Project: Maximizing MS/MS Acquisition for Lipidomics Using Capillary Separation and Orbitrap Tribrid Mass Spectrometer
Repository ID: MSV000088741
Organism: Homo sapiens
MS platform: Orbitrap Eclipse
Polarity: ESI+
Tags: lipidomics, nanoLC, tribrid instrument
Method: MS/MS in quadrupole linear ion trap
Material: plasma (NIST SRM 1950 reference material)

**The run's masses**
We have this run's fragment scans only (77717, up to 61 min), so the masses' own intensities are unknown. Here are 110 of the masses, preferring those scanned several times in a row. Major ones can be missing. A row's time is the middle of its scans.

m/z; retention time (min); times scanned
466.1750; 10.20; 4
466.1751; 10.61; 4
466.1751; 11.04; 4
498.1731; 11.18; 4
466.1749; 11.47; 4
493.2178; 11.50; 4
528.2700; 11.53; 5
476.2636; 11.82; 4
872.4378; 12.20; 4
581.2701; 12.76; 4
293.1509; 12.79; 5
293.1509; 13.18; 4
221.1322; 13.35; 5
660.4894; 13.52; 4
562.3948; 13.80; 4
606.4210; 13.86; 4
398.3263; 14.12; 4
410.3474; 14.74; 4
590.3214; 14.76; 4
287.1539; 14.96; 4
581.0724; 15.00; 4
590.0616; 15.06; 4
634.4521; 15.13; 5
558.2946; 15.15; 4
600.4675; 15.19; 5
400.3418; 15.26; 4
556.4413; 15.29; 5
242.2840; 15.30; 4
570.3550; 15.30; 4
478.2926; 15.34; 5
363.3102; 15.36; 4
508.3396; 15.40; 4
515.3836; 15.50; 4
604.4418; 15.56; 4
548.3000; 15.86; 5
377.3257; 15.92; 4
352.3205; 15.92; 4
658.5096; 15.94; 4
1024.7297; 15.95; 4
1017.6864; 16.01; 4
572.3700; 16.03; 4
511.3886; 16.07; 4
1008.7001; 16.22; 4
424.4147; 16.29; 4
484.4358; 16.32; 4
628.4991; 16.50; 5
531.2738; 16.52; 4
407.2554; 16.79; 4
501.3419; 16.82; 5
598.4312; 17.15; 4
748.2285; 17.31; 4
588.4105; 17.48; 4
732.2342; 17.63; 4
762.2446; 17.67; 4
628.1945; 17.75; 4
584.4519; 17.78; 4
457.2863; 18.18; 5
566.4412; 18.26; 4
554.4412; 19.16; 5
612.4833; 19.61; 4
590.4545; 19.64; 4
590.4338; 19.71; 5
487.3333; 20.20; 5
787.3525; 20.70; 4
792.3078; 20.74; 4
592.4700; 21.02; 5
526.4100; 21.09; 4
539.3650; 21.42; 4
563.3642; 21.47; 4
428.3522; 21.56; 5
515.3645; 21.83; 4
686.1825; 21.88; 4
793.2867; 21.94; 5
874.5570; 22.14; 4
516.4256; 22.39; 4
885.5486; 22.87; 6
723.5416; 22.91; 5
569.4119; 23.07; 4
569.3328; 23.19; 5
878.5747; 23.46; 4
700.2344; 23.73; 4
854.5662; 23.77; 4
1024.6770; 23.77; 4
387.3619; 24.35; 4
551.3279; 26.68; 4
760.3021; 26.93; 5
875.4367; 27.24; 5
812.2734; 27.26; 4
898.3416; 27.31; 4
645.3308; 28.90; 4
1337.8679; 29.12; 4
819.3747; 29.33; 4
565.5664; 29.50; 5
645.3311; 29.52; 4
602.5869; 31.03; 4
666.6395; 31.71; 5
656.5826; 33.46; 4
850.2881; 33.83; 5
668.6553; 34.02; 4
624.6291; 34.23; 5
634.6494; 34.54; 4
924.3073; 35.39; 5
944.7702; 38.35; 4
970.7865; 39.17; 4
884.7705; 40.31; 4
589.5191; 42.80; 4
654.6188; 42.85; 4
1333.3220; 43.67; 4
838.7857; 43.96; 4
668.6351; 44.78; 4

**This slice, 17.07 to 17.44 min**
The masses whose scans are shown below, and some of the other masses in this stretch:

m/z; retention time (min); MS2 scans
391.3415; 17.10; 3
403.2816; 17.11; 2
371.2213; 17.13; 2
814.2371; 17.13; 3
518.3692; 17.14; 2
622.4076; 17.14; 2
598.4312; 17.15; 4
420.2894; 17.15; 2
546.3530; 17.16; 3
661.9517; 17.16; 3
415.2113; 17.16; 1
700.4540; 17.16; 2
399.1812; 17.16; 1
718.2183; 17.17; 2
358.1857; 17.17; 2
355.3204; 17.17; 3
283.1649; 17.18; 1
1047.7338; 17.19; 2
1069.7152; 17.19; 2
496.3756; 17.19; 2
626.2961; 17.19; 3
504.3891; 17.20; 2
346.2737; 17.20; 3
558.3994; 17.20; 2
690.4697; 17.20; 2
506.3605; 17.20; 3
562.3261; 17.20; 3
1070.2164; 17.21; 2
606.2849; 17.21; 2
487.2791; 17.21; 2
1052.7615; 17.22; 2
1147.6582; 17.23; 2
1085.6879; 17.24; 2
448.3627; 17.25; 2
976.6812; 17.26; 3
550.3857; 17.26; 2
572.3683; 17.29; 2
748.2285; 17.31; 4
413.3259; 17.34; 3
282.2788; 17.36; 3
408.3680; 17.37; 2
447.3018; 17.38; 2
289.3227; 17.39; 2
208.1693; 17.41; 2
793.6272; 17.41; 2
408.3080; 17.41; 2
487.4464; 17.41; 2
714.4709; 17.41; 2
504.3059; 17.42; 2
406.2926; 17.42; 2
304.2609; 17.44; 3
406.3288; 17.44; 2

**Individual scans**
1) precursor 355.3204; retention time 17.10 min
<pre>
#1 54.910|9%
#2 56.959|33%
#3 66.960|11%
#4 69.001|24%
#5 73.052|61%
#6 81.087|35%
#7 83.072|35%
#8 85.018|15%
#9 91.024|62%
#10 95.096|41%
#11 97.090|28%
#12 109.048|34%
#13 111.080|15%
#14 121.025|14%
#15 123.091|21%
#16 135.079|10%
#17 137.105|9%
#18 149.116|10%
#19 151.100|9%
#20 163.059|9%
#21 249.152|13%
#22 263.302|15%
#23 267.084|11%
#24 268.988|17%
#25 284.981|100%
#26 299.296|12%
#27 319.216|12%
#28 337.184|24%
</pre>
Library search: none. No confident formula.

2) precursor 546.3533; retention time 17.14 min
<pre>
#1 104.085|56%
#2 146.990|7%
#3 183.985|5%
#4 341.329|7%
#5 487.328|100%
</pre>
The ion is C26H54NNaO7P+. This scan alone may not settle the call. Much of the strong signal is not assigned to this ion.

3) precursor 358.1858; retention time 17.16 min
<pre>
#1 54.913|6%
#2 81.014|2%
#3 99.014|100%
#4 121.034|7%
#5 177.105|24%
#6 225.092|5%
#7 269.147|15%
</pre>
Ion formula probably C17H28NO7+. This scan alone may not settle the call. Much of the strong signal is not assigned to this ion.

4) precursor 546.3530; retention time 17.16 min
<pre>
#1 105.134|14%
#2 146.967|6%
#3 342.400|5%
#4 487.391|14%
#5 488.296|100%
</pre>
The ion is C26H54NNaO7P+. This scan alone may not settle the call. Much of the strong signal is not assigned to this ion.

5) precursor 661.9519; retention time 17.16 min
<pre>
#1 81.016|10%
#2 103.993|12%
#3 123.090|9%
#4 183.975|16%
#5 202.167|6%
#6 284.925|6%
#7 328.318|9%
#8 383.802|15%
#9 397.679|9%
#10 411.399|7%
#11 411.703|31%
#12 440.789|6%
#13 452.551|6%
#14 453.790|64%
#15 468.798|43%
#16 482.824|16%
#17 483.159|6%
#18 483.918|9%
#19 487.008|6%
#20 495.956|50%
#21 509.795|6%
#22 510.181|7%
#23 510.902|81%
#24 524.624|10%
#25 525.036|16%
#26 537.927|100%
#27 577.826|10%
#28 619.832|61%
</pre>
Reads as inorganic or metal-containing ion.

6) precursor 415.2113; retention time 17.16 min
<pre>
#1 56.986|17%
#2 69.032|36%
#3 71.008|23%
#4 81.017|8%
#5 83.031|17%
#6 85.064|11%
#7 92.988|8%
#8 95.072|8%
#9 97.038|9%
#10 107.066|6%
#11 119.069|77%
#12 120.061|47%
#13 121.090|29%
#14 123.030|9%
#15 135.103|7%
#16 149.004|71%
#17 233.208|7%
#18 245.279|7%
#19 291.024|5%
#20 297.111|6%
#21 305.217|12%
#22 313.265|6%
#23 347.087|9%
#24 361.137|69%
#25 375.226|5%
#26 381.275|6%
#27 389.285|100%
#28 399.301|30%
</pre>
Ion formula probably C24H31O6+. Much of the strong signal is not assigned to this ion.

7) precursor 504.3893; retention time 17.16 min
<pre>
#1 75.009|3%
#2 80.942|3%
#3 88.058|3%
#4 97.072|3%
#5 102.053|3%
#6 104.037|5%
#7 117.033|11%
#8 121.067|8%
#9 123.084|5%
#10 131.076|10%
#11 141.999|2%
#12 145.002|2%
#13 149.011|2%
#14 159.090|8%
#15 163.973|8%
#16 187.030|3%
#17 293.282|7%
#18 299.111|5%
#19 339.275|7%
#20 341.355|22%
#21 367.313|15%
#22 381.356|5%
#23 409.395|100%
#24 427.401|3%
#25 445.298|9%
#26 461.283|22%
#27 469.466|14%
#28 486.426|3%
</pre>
The ion is C27H54NO7+. This scan alone may not settle the call.

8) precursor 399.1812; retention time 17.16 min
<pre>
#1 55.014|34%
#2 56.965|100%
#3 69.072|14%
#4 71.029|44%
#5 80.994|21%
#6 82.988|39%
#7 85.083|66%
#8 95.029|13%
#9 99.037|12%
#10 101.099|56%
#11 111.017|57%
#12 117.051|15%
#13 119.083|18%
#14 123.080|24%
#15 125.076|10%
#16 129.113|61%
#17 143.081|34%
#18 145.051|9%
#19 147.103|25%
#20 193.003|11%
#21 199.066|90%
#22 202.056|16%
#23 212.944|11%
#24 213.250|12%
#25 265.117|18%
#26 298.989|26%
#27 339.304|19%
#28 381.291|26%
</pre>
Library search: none. No confident formula.

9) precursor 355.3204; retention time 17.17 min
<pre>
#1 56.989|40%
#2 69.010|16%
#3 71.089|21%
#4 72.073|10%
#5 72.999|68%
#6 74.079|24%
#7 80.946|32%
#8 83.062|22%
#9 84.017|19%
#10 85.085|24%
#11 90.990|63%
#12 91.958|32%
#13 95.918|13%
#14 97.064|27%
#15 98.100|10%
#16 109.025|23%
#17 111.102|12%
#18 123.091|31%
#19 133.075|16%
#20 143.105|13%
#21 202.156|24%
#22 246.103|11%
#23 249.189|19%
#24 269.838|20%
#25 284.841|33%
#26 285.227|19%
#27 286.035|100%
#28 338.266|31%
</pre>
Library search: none. No confident formula.

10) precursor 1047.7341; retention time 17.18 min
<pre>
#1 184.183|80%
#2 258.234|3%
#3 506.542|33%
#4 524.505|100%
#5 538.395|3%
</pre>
The ion is C52H109N2O14P2+. This scan alone may not settle the call.

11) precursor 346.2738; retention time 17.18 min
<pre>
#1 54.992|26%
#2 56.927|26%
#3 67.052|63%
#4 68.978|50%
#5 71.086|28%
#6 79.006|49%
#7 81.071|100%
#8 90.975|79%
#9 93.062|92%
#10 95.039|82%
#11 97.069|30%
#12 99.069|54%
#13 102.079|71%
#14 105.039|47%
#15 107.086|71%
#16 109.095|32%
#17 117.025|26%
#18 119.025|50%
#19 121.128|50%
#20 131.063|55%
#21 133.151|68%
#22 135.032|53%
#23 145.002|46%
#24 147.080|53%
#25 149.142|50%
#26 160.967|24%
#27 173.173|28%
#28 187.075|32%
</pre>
Ion formula probably C22H36NO2+. Much of the strong signal is not assigned to this ion.

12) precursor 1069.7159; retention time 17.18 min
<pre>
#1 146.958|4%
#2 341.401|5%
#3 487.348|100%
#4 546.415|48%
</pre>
The ion is C52H108N2NaO14P2+. This scan alone may not settle the call.
Peak formulas, by exact mass: m/z 146.958 C2N2O4P+

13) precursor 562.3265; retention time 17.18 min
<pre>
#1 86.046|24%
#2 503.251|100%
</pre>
Tentatively the lipid LPC 18:0 (C26H54NO7P, [M+K]+). This scan alone may not settle the call.
Peak formulas, by exact mass: m/z 503.251 C23H45KO7P+

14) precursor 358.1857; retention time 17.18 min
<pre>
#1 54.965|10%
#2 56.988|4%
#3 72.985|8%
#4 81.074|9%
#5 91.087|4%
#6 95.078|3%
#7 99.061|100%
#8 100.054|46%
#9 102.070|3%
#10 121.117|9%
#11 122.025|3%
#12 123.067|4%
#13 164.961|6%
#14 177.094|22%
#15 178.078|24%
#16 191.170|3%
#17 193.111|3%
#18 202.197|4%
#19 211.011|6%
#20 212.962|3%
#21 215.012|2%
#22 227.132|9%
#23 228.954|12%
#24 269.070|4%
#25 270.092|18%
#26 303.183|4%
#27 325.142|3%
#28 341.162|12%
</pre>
Ion formula probably C17H28NO7+. This scan alone may not settle the call. Much of the strong signal is not assigned to this ion.

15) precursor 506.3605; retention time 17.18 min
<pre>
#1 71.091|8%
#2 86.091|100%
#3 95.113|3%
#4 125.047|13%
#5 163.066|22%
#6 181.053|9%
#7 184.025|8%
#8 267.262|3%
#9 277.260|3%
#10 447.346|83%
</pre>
Ion formula probably C26H53NO6P+.
Peak formulas, by exact mass: m/z 125.047 C6H7NO2+•

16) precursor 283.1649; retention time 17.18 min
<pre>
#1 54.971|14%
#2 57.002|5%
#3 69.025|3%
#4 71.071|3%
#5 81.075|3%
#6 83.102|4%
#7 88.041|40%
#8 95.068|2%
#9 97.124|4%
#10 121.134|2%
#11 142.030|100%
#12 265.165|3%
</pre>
Ion formula probably C14H23N2O4+. This scan alone may not settle the call.

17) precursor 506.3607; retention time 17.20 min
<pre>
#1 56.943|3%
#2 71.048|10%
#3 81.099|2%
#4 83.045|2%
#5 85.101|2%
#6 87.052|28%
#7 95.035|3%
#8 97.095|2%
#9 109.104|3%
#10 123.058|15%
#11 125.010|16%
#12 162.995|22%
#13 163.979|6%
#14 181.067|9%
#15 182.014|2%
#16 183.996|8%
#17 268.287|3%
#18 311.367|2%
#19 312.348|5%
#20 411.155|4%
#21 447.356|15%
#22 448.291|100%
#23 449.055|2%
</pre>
Ion formula probably C26H53NO6P+. This scan alone may not settle the call.

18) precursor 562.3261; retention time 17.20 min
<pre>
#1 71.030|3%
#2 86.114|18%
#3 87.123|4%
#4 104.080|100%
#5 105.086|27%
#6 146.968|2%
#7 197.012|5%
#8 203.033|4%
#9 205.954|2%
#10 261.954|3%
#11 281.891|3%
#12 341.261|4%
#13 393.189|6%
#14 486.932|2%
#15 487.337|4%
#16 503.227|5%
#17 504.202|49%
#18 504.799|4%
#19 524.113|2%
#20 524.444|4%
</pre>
The ion is C26H54KNO7P+. This scan alone may not settle the call. Much of the strong signal is not assigned to this ion.

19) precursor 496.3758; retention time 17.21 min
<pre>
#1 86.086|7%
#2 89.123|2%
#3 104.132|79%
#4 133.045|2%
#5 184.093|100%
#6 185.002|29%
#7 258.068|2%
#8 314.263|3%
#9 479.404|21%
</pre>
The ion is C25H55NO6P+. This scan alone may not settle the call.

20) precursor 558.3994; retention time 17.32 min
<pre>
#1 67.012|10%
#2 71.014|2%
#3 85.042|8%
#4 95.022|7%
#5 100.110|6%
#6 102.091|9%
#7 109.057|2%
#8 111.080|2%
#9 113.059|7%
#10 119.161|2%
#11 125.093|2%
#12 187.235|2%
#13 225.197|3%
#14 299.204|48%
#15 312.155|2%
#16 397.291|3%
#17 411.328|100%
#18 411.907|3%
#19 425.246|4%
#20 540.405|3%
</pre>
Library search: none. No confident formula.

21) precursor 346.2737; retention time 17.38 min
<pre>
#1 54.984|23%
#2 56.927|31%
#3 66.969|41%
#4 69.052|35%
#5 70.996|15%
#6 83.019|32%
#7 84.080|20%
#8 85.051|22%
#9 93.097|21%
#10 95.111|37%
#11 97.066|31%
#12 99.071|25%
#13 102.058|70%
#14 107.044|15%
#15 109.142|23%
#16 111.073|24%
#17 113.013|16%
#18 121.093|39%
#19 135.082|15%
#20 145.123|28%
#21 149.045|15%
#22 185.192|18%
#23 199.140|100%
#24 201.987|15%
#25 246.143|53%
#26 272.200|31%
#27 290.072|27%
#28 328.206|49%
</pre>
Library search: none. No confident formula.

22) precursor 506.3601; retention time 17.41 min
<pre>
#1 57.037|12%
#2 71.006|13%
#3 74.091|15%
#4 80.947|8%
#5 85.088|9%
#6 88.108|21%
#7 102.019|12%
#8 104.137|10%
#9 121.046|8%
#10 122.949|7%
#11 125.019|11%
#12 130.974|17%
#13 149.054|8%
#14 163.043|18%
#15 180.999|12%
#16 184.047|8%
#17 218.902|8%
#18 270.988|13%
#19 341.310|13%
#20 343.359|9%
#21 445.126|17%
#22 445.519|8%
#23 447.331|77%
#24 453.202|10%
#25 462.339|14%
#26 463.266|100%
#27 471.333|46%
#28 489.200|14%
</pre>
Ion formula probably C26H53NO6P+. This scan alone may not settle the call.

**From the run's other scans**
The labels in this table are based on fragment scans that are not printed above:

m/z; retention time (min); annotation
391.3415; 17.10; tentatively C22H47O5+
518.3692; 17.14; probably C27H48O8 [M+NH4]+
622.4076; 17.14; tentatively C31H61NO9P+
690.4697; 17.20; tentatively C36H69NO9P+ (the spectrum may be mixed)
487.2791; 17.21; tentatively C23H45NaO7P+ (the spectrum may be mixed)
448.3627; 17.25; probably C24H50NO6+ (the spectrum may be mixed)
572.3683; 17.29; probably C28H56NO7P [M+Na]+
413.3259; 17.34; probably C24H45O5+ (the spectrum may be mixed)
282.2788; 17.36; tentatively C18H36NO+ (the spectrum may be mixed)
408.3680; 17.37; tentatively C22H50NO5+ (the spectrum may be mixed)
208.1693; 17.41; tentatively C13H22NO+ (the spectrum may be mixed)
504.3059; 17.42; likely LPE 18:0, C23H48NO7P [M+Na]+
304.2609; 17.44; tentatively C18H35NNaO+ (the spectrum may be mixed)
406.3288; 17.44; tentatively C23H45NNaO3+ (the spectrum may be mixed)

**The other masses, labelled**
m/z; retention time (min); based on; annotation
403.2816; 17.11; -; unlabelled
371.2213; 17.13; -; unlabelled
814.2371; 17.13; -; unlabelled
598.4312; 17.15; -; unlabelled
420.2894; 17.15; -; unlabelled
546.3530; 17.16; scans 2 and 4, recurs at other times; probably C26H54NNaO7P+ (the spectrum may be mixed) (perhaps background, or a peak's tail)
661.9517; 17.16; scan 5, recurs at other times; probably an inorganic or metal-containing ion (perhaps background, or a peak's tail)
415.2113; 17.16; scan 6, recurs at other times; tentatively C24H31O6+ (the spectrum may be mixed) (perhaps background, or a peak's tail)
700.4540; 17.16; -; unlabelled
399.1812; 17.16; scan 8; unlabelled
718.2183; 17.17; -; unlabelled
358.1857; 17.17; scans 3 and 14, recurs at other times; tentatively C17H28NO7+ (the spectrum may be mixed) (perhaps background, or a peak's tail)
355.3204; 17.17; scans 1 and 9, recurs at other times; unlabelled (perhaps background, or a peak's tail)
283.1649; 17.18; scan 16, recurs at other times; tentatively C14H23N2O4+ (perhaps background, or a peak's tail)
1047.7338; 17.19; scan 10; probably C52H109N2O14P2+
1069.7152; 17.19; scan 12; probably C52H108N2NaO14P2+
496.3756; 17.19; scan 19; probably C25H55NO6P+
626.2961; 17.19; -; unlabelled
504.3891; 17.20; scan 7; probably C27H54NO7+
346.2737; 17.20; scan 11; tentatively C22H36NO2+ (the spectrum may be mixed)
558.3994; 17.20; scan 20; unlabelled
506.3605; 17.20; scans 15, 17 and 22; tentatively C26H53NO6P+
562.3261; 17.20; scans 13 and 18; tentatively LPC 18:0, C26H54NO7P [M+K]+
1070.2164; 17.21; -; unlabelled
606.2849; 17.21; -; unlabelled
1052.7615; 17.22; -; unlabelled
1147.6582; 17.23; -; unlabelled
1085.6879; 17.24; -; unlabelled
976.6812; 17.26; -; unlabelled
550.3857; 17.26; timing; probably [M+H]+ of the molecule that gives 572.3683 (C28H56NO7P)
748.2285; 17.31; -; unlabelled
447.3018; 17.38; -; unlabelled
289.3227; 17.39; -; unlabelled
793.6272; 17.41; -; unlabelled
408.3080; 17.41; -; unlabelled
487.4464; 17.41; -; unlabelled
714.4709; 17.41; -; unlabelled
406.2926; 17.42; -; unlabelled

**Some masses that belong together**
- At 17.29 min, 2 masses probably come from one molecule, C28H56NO7P: 572.3683 [M+Na]+ and 550.3857 [M+H]+.